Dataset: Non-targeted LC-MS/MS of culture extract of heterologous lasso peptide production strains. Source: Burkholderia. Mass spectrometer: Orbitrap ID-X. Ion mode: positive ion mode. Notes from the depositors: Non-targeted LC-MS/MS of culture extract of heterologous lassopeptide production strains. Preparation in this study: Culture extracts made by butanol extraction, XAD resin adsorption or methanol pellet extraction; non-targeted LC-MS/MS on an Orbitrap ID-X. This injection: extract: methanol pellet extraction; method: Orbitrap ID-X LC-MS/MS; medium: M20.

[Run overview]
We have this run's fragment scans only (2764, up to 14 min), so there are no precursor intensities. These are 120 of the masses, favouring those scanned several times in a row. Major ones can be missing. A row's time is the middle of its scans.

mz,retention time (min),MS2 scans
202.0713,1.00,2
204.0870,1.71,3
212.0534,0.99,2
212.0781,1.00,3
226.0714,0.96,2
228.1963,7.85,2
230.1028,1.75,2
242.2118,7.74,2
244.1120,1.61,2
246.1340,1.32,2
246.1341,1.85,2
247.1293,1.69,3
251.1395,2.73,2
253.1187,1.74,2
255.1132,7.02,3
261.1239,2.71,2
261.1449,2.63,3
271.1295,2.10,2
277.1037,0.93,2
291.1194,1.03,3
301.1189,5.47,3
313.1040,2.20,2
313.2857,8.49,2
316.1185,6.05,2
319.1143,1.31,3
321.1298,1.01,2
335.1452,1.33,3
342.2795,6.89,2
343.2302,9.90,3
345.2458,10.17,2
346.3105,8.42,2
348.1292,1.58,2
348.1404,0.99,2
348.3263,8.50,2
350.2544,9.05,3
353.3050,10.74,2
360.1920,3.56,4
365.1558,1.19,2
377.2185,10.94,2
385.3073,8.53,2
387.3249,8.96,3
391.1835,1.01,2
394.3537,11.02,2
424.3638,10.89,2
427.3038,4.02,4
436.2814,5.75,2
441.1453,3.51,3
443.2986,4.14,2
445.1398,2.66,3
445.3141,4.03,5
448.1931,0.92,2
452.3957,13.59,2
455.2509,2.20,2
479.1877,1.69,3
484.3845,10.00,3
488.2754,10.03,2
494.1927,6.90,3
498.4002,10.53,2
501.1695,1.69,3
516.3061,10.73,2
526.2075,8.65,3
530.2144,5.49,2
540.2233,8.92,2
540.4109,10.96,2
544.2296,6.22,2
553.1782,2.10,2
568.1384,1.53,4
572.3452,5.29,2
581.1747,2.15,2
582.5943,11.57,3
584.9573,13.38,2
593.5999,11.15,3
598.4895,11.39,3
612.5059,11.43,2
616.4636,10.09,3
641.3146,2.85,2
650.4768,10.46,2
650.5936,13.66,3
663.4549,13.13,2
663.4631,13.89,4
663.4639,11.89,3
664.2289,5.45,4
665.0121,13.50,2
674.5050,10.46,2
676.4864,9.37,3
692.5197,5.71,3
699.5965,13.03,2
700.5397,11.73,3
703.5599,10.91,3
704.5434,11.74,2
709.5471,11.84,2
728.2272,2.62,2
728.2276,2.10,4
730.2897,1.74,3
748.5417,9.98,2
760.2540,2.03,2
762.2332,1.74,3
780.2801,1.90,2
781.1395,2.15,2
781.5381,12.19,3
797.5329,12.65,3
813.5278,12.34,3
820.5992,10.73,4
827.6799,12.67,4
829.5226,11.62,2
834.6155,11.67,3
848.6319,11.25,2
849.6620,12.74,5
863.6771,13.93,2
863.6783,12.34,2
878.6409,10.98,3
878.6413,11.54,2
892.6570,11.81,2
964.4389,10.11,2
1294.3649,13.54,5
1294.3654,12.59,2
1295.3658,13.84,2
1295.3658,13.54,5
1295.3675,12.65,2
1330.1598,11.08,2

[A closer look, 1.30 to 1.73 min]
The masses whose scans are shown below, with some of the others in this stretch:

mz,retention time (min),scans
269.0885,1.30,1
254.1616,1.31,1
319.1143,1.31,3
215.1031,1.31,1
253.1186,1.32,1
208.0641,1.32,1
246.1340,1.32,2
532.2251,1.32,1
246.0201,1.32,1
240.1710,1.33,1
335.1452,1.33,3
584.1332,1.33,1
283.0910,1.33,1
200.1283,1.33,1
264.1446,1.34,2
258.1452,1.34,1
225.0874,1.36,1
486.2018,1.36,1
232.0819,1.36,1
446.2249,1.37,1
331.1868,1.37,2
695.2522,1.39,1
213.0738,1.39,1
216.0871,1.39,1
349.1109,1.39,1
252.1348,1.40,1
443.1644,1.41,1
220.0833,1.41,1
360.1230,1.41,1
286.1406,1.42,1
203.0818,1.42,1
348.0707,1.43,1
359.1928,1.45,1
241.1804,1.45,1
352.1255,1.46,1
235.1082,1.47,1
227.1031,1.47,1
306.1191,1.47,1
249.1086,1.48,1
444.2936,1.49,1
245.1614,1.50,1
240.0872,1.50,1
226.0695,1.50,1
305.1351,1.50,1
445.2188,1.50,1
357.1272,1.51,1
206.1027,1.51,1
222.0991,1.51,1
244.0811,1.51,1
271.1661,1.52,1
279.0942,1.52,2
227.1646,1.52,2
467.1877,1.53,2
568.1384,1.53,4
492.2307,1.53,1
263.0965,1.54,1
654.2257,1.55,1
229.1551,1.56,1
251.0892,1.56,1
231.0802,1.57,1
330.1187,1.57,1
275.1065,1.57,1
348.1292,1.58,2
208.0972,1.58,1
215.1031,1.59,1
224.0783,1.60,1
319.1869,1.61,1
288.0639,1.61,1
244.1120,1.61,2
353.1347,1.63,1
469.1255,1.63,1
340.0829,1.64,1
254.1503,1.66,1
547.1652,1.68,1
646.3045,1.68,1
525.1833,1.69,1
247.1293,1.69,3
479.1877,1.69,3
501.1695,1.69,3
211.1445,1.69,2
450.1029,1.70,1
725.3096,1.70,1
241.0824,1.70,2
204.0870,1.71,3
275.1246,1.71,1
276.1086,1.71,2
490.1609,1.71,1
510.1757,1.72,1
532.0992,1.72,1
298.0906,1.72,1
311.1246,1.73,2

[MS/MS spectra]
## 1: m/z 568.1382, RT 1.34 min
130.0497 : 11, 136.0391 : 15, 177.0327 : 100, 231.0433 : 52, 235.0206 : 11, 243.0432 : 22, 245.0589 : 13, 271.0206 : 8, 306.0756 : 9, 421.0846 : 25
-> Tentative composition C19H30N5O11S2+. This ion alone may not settle the call.
Annotated peaks: 130.0497: C5H8NO3+; 136.0391: C7H6NO2+

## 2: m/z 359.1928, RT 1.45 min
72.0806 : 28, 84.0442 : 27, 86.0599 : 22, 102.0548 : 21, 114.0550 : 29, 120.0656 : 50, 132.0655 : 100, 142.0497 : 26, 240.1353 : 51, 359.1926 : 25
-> Tentative composition C15H27N4O6+.
Annotated peaks: 72.0806: C4H10N+; 84.0442: C4H6NO+; 86.0599: C4H8NO+; 102.0548: C4H8NO2+; 114.0550: C5H8NO2+; 120.0656: C4H10NO3+; 132.0655: C5H10NO3+; 142.0497: C6H8NO3+; 359.1926: C15H27N4O6+ precursor

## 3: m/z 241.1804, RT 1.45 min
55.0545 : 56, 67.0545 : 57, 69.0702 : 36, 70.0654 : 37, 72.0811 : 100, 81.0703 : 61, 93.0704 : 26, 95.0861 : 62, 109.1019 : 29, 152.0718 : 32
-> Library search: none. Formula: undetermined. Small ions: 109.1019 C8H13+, 95.0861 C7H11+, 93.0704 C7H9+, 81.0703 C6H9+, 69.0702 C5H9+, 67.0545 C5H7+, 55.0545 C4H7+.

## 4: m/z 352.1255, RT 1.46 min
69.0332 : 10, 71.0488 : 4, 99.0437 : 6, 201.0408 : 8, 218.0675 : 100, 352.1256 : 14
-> Likely formula C14H17N5O6 ([M+H]+, ion C14H18N5O6+). Likely class: Pteridines and derivatives.
Annotated peaks: 69.0332: C4H5O+; 99.0437: C5H7O2+; 201.0408: C9H5N4O2+; 218.0675: C9H8N5O2+; 352.1256: C14H18N5O6+ precursor

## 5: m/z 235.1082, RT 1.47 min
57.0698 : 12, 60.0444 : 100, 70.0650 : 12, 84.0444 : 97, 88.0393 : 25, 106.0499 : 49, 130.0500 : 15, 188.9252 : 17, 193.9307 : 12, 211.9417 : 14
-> Composition C12H15N2O3+; not identified further.
Annotated peaks: 57.0698: C4H9+; 60.0444: C2H6NO+; 70.0650: C4H8N+; 84.0444: C4H6NO+; 88.0393: C3H6NO2+; 106.0499: C3H8NO3+; 130.0500: C5H8NO3+

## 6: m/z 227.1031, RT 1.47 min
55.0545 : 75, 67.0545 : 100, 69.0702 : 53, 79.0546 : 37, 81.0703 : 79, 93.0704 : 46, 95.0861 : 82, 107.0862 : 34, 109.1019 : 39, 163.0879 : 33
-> Tentative composition C10H15N2O4+.
Annotated peaks: 55.0545: C4H7+; 67.0545: C5H7+; 69.0702: C5H9+; 79.0546: C6H7+; 81.0703: C6H9+; 93.0704: C7H9+; 95.0861: C7H11+; 107.0862: C8H11+; 109.1019: C8H13+

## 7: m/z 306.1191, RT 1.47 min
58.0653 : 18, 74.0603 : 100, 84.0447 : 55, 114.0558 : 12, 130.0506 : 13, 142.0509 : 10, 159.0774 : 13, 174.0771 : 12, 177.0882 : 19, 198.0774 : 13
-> Tentative composition C12H20NO8+. Likely class: Carboxylic acids and derivatives.
Annotated peaks: 58.0653: C3H8N+; 74.0603: C3H8NO+; 84.0447: C4H6NO+; 114.0558: C5H8NO2+; 130.0506: C5H8NO3+

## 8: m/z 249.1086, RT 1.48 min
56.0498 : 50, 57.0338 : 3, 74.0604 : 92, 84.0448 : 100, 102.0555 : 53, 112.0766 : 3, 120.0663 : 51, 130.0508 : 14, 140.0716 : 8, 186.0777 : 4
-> Likely gamma-glutamylthreonine, CC(O)C(NC(=O)CCC(N)C(=O)O)C(=O)O (C9H16N2O6, [M+H]+). Likely class: Carboxylic acids and derivatives.
Annotated peaks: 56.0498: C3H6N+; 74.0604: C3H8NO+; 84.0448: C4H6NO+; 102.0555: C4H8NO2+ (piece *CCC(N)C(=O)O); 120.0663: C4H10NO3+ (piece *NC(C(=O)O)C(C)O)
Ranked candidates for C9H16N2O6 [M+H]+: gamma-glutamylthreonine, CC(O)C(NC(=O)CCC(N)C(=O)O)C(=O)O 0.77; none of these 0.23

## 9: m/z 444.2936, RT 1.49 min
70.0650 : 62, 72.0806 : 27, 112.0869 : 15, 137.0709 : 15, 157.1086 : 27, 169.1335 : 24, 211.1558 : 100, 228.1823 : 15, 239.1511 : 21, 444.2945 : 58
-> Likely formula C19H37N7O5 ([M+H]+, ion C19H38N7O5+). Likely class: Carboxylic acids and derivatives.
Annotated peaks: 70.0650: C4H8N+; 72.0806: C4H10N+; 112.0869: C5H10N3+; 137.0709: C7H9N2O+; 157.1086: C6H13N4O+; 169.1335: C9H17N2O+; 211.1558: C10H19N4O+; 228.1823: C10H22N5O+; 239.1511: C11H19N4O2+; 444.2945: C19H38N7O5+ precursor
Ranked candidates for C19H37N7O5 [M+H]+: CC(NC(=O)C(NC(=O)C(NC(=O)C(N)CCCNC(=N)N)C(C)C)C(C)C)C(=O)O (in silico) 0.13; none of these 0.87

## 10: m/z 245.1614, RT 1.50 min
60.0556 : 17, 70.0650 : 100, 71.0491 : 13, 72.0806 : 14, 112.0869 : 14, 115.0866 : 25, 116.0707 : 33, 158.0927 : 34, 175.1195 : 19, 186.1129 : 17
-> [M+H]+ of C4:0 N-Acyl Arginine (C10H20N4O3); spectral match. C(CCCN=C(N)N)(NC(=O)CCC)C(=O)O.
Annotated peaks: 70.0650: C4H8N+; 71.0491: C4H7O+ (piece *C(=O)CCC); 72.0806: C4H10N+; 112.0869: C5H10N3+; 115.0866: C5H11N2O+; 116.0707: C5H10NO2+; 158.0927: C6H12N3O2+ (piece *C(CCCN=C(N)N)C(=O)O); 175.1195: C6H15N4O2+ (piece *NC(CCCN=C(N)N)C(=O)O); 186.1129: C9H16NO3+ (piece *CCCC(NC(=O)CCC)C(=O)O)

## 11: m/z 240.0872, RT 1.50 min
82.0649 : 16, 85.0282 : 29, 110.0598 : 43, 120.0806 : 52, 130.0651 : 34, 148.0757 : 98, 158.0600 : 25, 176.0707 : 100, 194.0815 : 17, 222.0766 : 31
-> Composition C11H14NO5+; not identified further.
Annotated peaks: 82.0649: C5H8N+; 85.0282: C4H5O2+; 110.0598: C6H8NO+; 120.0806: C8H10N+; 130.0651: C9H8N+; 148.0757: C9H10NO+ (loss of C2H4O4); 158.0600: C10H8NO+; 176.0707: C10H10NO2+ (loss of CH2O2 + H2O); 194.0815: C10H12NO3+ (loss of CH2O2); 222.0766: C11H12NO4+ (loss of H2O)

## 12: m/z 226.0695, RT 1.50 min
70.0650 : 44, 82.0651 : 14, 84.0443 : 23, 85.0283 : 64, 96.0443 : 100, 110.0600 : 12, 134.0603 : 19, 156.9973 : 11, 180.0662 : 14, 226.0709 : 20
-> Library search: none. Formula: undetermined. Small ions: 110.0600 C6H8NO+, 96.0443 C5H6NO+, 85.0283 C4H5O2+, 84.0443 C4H6NO+, 82.0651 C5H8N+, 70.0650 C4H8N+.

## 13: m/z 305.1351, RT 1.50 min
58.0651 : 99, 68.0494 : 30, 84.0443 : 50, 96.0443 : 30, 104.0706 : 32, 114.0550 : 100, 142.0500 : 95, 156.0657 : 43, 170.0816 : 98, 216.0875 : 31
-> Likely formula C12H20N2O7 ([M+H]+, ion C12H21N2O7+). Likely class: Carboxylic acids and derivatives.
Annotated peaks: 58.0651: C3H8N+; 68.0494: C4H6N+; 84.0443: C4H6NO+; 96.0443: C5H6NO+; 104.0706: C4H10NO2+; 114.0550: C5H8NO2+; 142.0500: C6H8NO3+; 156.0657: C7H10NO3+; 170.0816: C8H12NO3+; 216.0875: C9H14NO5+ (loss of C3H7NO2)

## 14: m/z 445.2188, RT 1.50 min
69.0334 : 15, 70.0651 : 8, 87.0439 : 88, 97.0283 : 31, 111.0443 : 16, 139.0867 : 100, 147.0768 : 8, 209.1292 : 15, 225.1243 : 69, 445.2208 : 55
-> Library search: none. Candidate ion formulas, none certain: C20H33N2O9+ 0.62. Under C20H33N2O9+: fragments: 225.1243 C11H17N2O3+, 209.1292 C11H17N2O2+, 147.0768 C5H11N2O3+, 139.0867 C7H11N2O+, 111.0443 C6H7O2+, 97.0283 C5H5O2+, 87.0439 C4H7O2+, 70.0651 C4H8N+, 69.0334 C4H5O+.

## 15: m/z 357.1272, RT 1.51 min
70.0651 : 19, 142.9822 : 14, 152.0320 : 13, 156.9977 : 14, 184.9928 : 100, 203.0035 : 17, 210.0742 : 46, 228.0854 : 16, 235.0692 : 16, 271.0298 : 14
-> Likely formula C13H22N2O8 ([M+Na]+, ion C13H22N2NaO8+). Likely class: Carboxylic acids and derivatives. This ion alone may not settle the call.
Annotated peaks: 70.0651: C4H8N+; 152.0320: C5H7NNaO3+; 210.0742: C8H13NNaO4+; 235.0692: C9H12N2NaO4+; 271.0298: C8H10NNaO8+•

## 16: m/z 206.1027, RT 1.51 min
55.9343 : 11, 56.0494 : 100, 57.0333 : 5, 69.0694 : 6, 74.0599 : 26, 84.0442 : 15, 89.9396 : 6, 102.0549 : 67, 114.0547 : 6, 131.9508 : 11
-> Likely formula C8H15NO5 ([M+H]+, ion C8H16NO5+).
Annotated peaks: 56.0494: C3H6N+; 57.0333: C3H5O+; 69.0694: C5H9+; 74.0599: C3H8NO+; 84.0442: C4H6NO+; 102.0549: C4H8NO2+; 114.0547: C5H8NO2+ (loss of C3H8O3)

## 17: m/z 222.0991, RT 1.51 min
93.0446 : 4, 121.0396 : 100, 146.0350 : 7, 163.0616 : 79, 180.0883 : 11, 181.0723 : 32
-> Composition C9H12N5O2+; not identified further.
Annotated peaks: 121.0396: C6H5N2O+; 146.0350: C7H4N3O+ (loss of C2H8N2O); 163.0616: C7H7N4O+ (loss of C2H5NO); 180.0883: C7H10N5O+ (loss of C2H2O); 181.0723: C7H9N4O2+ (loss of C2H3N)

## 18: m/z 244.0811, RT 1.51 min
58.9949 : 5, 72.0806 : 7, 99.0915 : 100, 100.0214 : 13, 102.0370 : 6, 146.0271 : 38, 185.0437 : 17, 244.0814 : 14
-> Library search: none. Formula: undetermined. Small ions: 72.0806 C4H10N+.

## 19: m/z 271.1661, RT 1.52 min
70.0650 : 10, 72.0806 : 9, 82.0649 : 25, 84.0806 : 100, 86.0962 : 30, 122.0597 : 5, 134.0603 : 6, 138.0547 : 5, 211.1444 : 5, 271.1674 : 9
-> Tentative composition C13H23N2O4+.
Annotated peaks: 70.0650: C4H8N+; 72.0806: C4H10N+; 82.0649: C5H8N+; 84.0806: C5H10N+; 86.0962: C5H12N+; 122.0597: C7H8NO+; 134.0603: C8H8NO+; 138.0547: C7H8NO2+; 211.1444: C11H19N2O2+ (loss of C2H4O2); 271.1674: C13H23N2O4+ precursor

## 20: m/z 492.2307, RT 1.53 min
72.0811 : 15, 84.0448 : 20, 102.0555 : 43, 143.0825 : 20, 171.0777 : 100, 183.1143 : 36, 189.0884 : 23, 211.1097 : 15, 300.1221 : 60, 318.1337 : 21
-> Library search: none. Formula: undetermined. Small ions: 102.0555 C4H8NO2+, 84.0448 C4H6NO+, 72.0811 C4H10N+.

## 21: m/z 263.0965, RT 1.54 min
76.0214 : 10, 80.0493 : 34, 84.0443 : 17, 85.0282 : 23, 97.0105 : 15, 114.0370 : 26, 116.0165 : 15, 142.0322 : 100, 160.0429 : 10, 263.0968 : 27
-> Tentative composition C12H15N4OS+.
Annotated peaks: 76.0214: C2H6NS+; 80.0493: C5H6N+; 84.0443: C4H6NO+; 97.0105: C5H5S+; 114.0370: C5H8NS+; 116.0165: C4H6NOS+; 142.0322: C6H8NOS+; 263.0968: C12H15N4OS+ precursor
Ranked candidates: Thiochrome, CC1=C(CCO)SC2=Nc3nc(C)ncc3CN21 as [M+H]+ 0.25; thiamine(1+) aldehyde, Cc1ncc(C[n+]2csc(CC=O)c2C)c(N)n1 as [M]+ 0.05; none of these 0.70

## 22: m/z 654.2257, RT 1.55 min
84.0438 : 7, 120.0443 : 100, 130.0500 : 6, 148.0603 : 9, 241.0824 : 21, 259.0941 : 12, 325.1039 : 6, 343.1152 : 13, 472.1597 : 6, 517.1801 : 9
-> Likely formula C27H35N5O14 ([M+H]+, ion C27H36N5O14+).
Annotated peaks: 84.0438: C4H6NO+; 120.0443: C7H6NO+; 130.0500: C5H8NO3+; 148.0603: C5H10NO4+; 241.0824: C10H13N2O5+; 259.0941: C13H13N3O3+•; 325.1039: C14H17N2O7+; 343.1152: C17H17N3O5+•
Ranked candidates for C27H35N5O14 [M+H]+: Nc1ccc(C(=O)NC(CCC(=O)NC(CCC(=O)NC(CCC(=O)NC(CCC(=O)O)C(=O)O)C(=O)O)C(=O)O)C(=O)O)cc1 (in silico) 0.22; none of these 0.78

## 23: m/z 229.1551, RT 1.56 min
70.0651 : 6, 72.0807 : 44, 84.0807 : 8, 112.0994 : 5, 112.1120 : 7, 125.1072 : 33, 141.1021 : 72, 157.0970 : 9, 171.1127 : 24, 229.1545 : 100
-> Composition C11H21N2O3+; not identified further.
Annotated peaks: 70.0651: C4H8N+; 72.0807: C4H10N+; 84.0807: C5H10N+; 112.1120: C7H14N+; 125.1072: C7H13N2+; 141.1021: C7H13N2O+ (loss of C4H8O2); 157.0970: C7H13N2O2+ (loss of C4H8O); 171.1127: C8H15N2O2+ (loss of C3H6O); 229.1545: C11H21N2O3+ precursor

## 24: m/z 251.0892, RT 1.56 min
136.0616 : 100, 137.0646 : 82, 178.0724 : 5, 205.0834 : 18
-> Tentative composition C11H16NaO5+. This ion alone may not settle the call. Much of the strong signal is not assigned to this ion.

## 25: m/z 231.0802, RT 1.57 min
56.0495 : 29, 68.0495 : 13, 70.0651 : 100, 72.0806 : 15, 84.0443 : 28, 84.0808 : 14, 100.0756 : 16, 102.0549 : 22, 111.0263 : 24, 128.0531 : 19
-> Likely formula C9H14N2O3S ([M+H]+, ion C9H15N2O3S+).
Annotated peaks: 56.0495: C3H6N+; 68.0495: C4H6N+; 70.0651: C4H8N+; 72.0806: C4H10N+; 84.0443: C4H6NO+; 84.0808: C5H10N+; 100.0756: C5H10NO+; 102.0549: C4H8NO2+; 111.0263: C6H7S+; 128.0531: C6H10NS+

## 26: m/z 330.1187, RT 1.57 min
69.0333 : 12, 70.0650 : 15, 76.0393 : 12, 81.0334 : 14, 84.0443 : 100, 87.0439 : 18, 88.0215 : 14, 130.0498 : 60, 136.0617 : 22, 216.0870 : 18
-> Tentative composition C14H20NO8+.
Annotated peaks: 69.0333: C4H5O+; 70.0650: C4H8N+; 76.0393: C2H6NO2+; 81.0334: C5H5O+; 84.0443: C4H6NO+; 87.0439: C4H7O2+; 130.0498: C5H8NO3+; 216.0870: C9H14NO5+

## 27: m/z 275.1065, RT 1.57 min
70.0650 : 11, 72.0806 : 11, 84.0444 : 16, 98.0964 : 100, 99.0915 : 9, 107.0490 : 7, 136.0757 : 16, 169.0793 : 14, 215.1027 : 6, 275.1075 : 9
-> Likely formula C11H18N2O4S ([M+H]+, ion C11H19N2O4S+).
Annotated peaks: 70.0650: C4H8N+; 72.0806: C4H10N+; 84.0444: C4H6NO+; 98.0964: C6H12N+; 99.0915: C5H11N2+; 107.0490: C7H7O+; 136.0757: C8H10NO+; 169.0793: C8H13N2S+; 215.1027: C9H15N2O4+ (loss of C2H4S); 275.1075: C11H19N2O4S+ precursor

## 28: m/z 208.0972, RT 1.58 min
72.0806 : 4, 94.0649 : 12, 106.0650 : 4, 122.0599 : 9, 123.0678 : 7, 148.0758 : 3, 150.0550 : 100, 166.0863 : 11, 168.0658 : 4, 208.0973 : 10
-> Likely formula C11H13NO3 ([M+H]+, ion C11H14NO3+).
Annotated peaks: 94.0649: C6H8N+; 106.0650: C7H8N+; 122.0599: C7H8NO+ (loss of C4H6O2); 150.0550: C8H8NO2+ (loss of C3H6O); 166.0863: C9H12NO2+ (loss of C2H2O); 168.0658: C8H10NO3+ (loss of C3H4); 208.0973: C11H14NO3+ precursor

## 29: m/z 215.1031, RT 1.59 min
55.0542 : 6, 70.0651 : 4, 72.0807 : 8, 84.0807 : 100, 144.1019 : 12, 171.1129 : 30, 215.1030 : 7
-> Likely formula C9H14N2O4 ([M+H]+, ion C9H15N2O4+).
Annotated peaks: 55.0542: C4H7+; 72.0807: C4H10N+; 84.0807: C5H10N+; 144.1019: C7H14NO2+ (loss of C2HNO2); 171.1129: C8H15N2O2+ (loss of CO2); 215.1030: C9H15N2O4+ precursor

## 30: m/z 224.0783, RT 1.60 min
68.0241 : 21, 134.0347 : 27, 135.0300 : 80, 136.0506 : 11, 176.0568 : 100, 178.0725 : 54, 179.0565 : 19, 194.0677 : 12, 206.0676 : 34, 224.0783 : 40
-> Likely formula C8H9N5O3 ([M+H]+, ion C8H10N5O3+).
Annotated peaks: 134.0347: C6H4N3O+ (loss of C2H6N2O2); 135.0300: C5H3N4O+ (loss of C3H7NO2); 136.0506: C6H6N3O+ (loss of C2H4N2O2); 176.0568: C7H6N5O+ (loss of CH4O2); 178.0725: C7H8N5O+ (loss of CH2O2); 179.0565: C7H7N4O2+ (loss of CH3NO); 194.0677: C7H8N5O2+ (loss of CH2O); 206.0676: C8H8N5O2+ (loss of H2O); 224.0783: C8H10N5O3+ precursor
Ranked candidates for C8H9N5O3 [M+H]+: 2-amino-6-[(1S)-1,2-dihydroxyethyl]-3H-pteridin-4-one, Nc1nc2ncc(C(O)CO)nc2c(=O)[nH]1 0.16; 2-[(3-hydroxy-2-oxopropyl)amino]-1,7-dihydropurin-6-one, O=C(CO)CNc1nc2nc[nH]c2c(=O)[nH]1 0.03; CC(O)C(=O)Nc1nc2nc[nH]c2c(=O)[nH]1 (in silico) 0.03; none of these 0.78

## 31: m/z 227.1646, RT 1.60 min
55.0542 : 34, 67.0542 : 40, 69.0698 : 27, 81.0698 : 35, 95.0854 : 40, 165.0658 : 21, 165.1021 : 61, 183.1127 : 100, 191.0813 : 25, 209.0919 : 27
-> Composition C13H23O3+; not identified further. Much of the strong signal is not assigned to this ion.

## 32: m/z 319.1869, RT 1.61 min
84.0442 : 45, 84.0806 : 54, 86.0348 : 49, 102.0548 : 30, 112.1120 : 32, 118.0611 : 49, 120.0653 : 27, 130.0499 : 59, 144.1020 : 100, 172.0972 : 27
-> Tentative composition C14H27N2O6+.
Annotated peaks: 84.0442: C4H6NO+; 84.0806: C5H10N+; 102.0548: C4H8NO2+; 112.1120: C7H14N+; 120.0653: C4H10NO3+; 130.0499: C5H8NO3+; 144.1020: C7H14NO2+; 172.0972: C8H14NO3+

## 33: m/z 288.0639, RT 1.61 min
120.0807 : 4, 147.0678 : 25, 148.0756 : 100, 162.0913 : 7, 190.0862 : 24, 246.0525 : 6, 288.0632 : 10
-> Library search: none. Candidate ion formulas, none certain: C11H15NO6P+ 0.62; C12H15ClNO5+ 0.32. If right, neutral C11H14NO6P, [M+H]+. Under C11H15NO6P+: peaks explained: 246.0525 C9H13NO5P+, 190.0862 C11H12NO2+, 162.0913 C10H12NO+, 148.0756 C9H10NO+. Precursor loses H3PO4 to 190.0862.

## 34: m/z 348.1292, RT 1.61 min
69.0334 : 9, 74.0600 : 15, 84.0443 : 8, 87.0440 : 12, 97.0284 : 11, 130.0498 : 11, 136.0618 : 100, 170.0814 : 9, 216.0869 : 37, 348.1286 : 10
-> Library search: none. Formula: undetermined. Precursor loses C5H8O4 to 216.0869. Small ions: 170.0814 C8H12NO3+, 136.0618 C5H6N5+, 130.0498 C5H8NO3+, 97.0284 C5H5O2+, 87.0440 C4H7O2+, 84.0443 C4H6NO+, 74.0600 C3H8NO+, 69.0334 C4H5O+.

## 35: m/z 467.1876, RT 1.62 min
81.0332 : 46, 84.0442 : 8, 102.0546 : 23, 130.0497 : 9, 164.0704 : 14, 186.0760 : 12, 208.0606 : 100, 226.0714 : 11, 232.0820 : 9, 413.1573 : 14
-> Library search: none. Formula: undetermined. Small ions: 130.0497 C5H8NO3+, 102.0546 C4H8NO2+, 84.0442 C4H6NO+.

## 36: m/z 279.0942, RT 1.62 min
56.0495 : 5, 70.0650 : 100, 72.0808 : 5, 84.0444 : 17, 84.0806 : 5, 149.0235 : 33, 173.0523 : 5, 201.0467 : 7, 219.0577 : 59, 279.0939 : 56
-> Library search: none. Formula: undetermined. Small ions: 84.0444 C4H6NO+, 70.0650 C4H8N+, 56.0495 C3H6N+.

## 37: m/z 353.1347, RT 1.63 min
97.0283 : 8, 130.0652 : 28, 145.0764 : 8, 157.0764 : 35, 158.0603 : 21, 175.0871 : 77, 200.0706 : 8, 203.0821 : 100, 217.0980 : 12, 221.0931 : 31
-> Likely formula C16H20N2O7 ([M+H]+, ion C16H21N2O7+).
Annotated peaks: 97.0283: C5H5O2+; 130.0652: C9H8N+; 145.0764: C9H9N2+; 157.0764: C10H9N2+; 158.0603: C10H8NO+; 175.0871: C10H11N2O+; 200.0706: C12H10NO2+; 203.0821: C11H11N2O2+; 217.0980: C12H13N2O2+

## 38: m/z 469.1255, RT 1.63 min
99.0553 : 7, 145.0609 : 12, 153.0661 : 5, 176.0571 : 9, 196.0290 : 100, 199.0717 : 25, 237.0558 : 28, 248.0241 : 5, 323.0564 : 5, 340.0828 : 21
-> Likely formula C16H20N8O7S ([M+H]+, ion C16H21N8O7S+). Likely class: Carboxylic acids and derivatives.
Annotated peaks: 99.0553: C4H7N2O+; 145.0609: C5H9N2O3+; 153.0661: C7H9N2O2+; 176.0571: C7H6N5O+; 196.0290: C6H6N5OS+; 237.0558: C8H9N6OS+; 248.0241: C9H6N5O2S+; 323.0564: C11H11N6O4S+; 340.0828: C11H14N7O4S+
Ranked candidates for C16H20N8O7S [M+H]+: NC(CCC(=O)NC(CSc1nc2nccnc2c(=O)n1N)C(=O)NCC(=O)O)C(=O)O (in silico) 0.15; Nc1nc2nc(SCC(NC(=O)CCC(N)C(=O)O)C(=O)NCC(=O)O)cnc2c(=O)[nH]1 (in silico) 0.04; Nc1nc2ncc(SCC(NC(=O)CCC(N)C(=O)O)C(=O)NCC(=O)O)nc2c(=O)[nH]1 (in silico) 0.03; none of these 0.78

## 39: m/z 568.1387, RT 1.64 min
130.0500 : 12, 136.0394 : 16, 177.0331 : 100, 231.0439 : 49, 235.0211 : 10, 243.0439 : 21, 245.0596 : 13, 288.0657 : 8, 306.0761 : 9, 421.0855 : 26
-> Tentative composition C19H30N5O11S2+. This ion alone may not settle the call.
Annotated peaks: 130.0500: C5H8NO3+; 136.0394: C7H6NO2+; 421.0855: C14H21N4O7S2+

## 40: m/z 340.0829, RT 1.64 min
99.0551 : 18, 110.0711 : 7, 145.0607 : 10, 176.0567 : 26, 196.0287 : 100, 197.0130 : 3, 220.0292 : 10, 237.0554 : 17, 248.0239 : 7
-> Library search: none. Formula: undetermined. Small ions: 110.0711 C5H8N3+, 99.0551 C4H7N2O+.

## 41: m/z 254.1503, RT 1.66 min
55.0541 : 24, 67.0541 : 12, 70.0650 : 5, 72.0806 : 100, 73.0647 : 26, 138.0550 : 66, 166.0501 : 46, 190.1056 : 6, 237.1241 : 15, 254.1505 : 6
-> Likely formula C12H19N3O3 ([M+H]+, ion C12H20N3O3+).
Annotated peaks: 55.0541: C4H7+; 67.0541: C5H7+; 70.0650: C4H8N+; 72.0806: C4H10N+; 73.0647: C4H9O+; 138.0550: C7H8NO2+; 166.0501: C8H8NO3+ (loss of C4H12N2); 237.1241: C12H17N2O3+ (loss of NH3); 254.1505: C12H20N3O3+ precursor
Ranked candidates for C12H19N3O3 [M+H]+: CC1=C(CCC(=O)NCCCCN)C(=O)NC1=O (in silico) 0.17; none of these 0.83

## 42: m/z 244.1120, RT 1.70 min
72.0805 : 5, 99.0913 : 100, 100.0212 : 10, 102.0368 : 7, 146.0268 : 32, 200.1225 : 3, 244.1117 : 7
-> Tentative composition C10H18N3O2S+.
Annotated peaks: 72.0805: C4H10N+; 99.0913: C5H11N2+; 100.0212: C4H6NS+; 102.0368: C4H8NS+; 146.0268: C5H8NO2S+ (loss of C5H10N2); 244.1117: C10H18N3O2S+ precursor

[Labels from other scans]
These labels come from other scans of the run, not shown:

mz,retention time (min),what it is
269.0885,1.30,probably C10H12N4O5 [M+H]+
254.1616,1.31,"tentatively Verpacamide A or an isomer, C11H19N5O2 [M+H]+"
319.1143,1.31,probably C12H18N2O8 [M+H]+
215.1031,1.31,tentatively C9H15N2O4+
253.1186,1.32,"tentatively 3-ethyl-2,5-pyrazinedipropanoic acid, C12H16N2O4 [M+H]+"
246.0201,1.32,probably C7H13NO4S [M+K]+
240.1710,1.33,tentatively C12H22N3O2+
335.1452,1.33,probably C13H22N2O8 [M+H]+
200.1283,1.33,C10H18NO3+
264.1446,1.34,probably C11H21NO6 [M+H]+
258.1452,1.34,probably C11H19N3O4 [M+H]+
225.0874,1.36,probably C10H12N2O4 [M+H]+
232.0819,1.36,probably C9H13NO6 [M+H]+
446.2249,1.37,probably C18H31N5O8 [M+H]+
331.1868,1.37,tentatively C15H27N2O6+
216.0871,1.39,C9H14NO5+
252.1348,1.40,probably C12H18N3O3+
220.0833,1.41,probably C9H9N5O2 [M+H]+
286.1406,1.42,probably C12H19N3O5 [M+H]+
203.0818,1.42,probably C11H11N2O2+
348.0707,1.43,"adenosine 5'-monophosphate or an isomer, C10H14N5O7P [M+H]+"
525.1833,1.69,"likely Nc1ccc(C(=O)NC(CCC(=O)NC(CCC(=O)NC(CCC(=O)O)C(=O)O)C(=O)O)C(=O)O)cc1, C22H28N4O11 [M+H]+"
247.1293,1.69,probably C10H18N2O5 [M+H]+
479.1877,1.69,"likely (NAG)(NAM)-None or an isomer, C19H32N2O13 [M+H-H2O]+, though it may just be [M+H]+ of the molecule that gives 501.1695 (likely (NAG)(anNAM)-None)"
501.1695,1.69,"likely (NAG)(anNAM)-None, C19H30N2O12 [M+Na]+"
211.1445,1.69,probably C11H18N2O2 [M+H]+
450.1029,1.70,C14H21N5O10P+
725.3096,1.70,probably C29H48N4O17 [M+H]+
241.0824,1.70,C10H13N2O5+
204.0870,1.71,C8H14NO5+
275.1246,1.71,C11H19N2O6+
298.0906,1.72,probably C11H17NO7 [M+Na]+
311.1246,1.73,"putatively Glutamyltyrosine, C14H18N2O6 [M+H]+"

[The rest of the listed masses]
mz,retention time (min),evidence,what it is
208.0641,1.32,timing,probably [M+H]+ of the molecule that gives 246.0201 (C7H13NO4S)
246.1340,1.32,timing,probably [M+H-H2O]+ of the molecule that gives 264.1446 (C11H21NO6)
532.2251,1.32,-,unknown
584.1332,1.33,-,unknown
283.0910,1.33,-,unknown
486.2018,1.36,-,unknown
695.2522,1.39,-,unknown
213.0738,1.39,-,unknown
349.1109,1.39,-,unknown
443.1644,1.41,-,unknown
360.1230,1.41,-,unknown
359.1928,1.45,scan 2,tentatively C15H27N4O6+
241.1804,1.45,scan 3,unknown
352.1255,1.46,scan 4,probably C14H17N5O6 [M+H]+
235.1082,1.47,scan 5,C12H15N2O3+
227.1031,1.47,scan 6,tentatively C10H15N2O4+
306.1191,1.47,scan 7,tentatively C12H20NO8+
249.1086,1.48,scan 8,"likely gamma-glutamylthreonine, C9H16N2O6 [M+H]+"
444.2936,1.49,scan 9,probably C19H37N7O5 [M+H]+
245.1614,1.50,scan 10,"putatively C4:0 N-Acyl Arginine, C10H20N4O3 [M+H]+"
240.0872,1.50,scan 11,C11H14NO5+
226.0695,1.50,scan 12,unknown
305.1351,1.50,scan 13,probably C12H20N2O7 [M+H]+
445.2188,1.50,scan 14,unknown
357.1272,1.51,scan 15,probably C13H22N2O8 [M+Na]+
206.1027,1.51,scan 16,probably C8H15NO5 [M+H]+
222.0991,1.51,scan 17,C9H12N5O2+
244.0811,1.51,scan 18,unknown
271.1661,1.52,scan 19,tentatively C13H23N2O4+
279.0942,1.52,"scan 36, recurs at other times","unknown (perhaps background, or a peak's tail)"
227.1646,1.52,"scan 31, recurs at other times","probably C13H23O3+ (the spectrum may be mixed) (perhaps background, or a peak's tail)"
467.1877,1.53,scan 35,unknown
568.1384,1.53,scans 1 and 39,tentatively C19H30N5O11S2+
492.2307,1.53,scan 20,unknown
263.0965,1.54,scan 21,tentatively C12H15N4OS+
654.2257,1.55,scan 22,probably C27H35N5O14 [M+H]+
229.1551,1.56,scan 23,C11H21N2O3+
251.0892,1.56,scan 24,tentatively C11H16NaO5+ (the spectrum may be mixed)
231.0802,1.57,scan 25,probably C9H14N2O3S [M+H]+
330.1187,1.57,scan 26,tentatively C14H20NO8+
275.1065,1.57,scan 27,probably C11H18N2O4S [M+H]+
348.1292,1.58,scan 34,unknown
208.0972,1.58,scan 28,probably C11H13NO3 [M+H]+
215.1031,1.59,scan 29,probably C9H14N2O4 [M+H]+
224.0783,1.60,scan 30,probably C8H9N5O3 [M+H]+
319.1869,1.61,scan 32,tentatively C14H27N2O6+
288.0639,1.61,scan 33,unknown
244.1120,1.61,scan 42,tentatively C10H18N3O2S+
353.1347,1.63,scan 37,probably C16H20N2O7 [M+H]+
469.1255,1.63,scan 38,probably C16H20N8O7S [M+H]+
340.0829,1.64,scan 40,unknown
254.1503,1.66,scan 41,probably C12H19N3O3 [M+H]+
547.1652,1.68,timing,probably [M+Na]+ of the molecule that gives 525.1833 (C22H28N4O11)
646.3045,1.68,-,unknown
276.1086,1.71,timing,probably [M+H]+ of the molecule that gives 298.0906 (C11H17NO7)
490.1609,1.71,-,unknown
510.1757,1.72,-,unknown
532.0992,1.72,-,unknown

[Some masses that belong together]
- At 1.32 min, 2 masses probably come from one molecule, C7H13NO4S: 246.0201 [M+K]+ and 208.0641 [M+H]+.
- At 1.34 min, 2 masses probably come from one molecule, C11H21NO6: 264.1446 [M+H]+ and 246.1340 [M+H-H2O]+.
- At 1.69 min, 2 masses probably come from one molecule, likely Nc1ccc(C(=O)NC(CCC(=O)NC(CCC(=O)NC(CCC(=O)O)C(=O)O)C(=O)O)C(=O)O)cc1 (C22H28N4O11): 525.1833 [M+H]+ and 547.1652 [M+Na]+.
- At 1.72 min, 2 masses probably come from one molecule, C11H17NO7: 298.0906 [M+Na]+ and 276.1086 [M+H]+.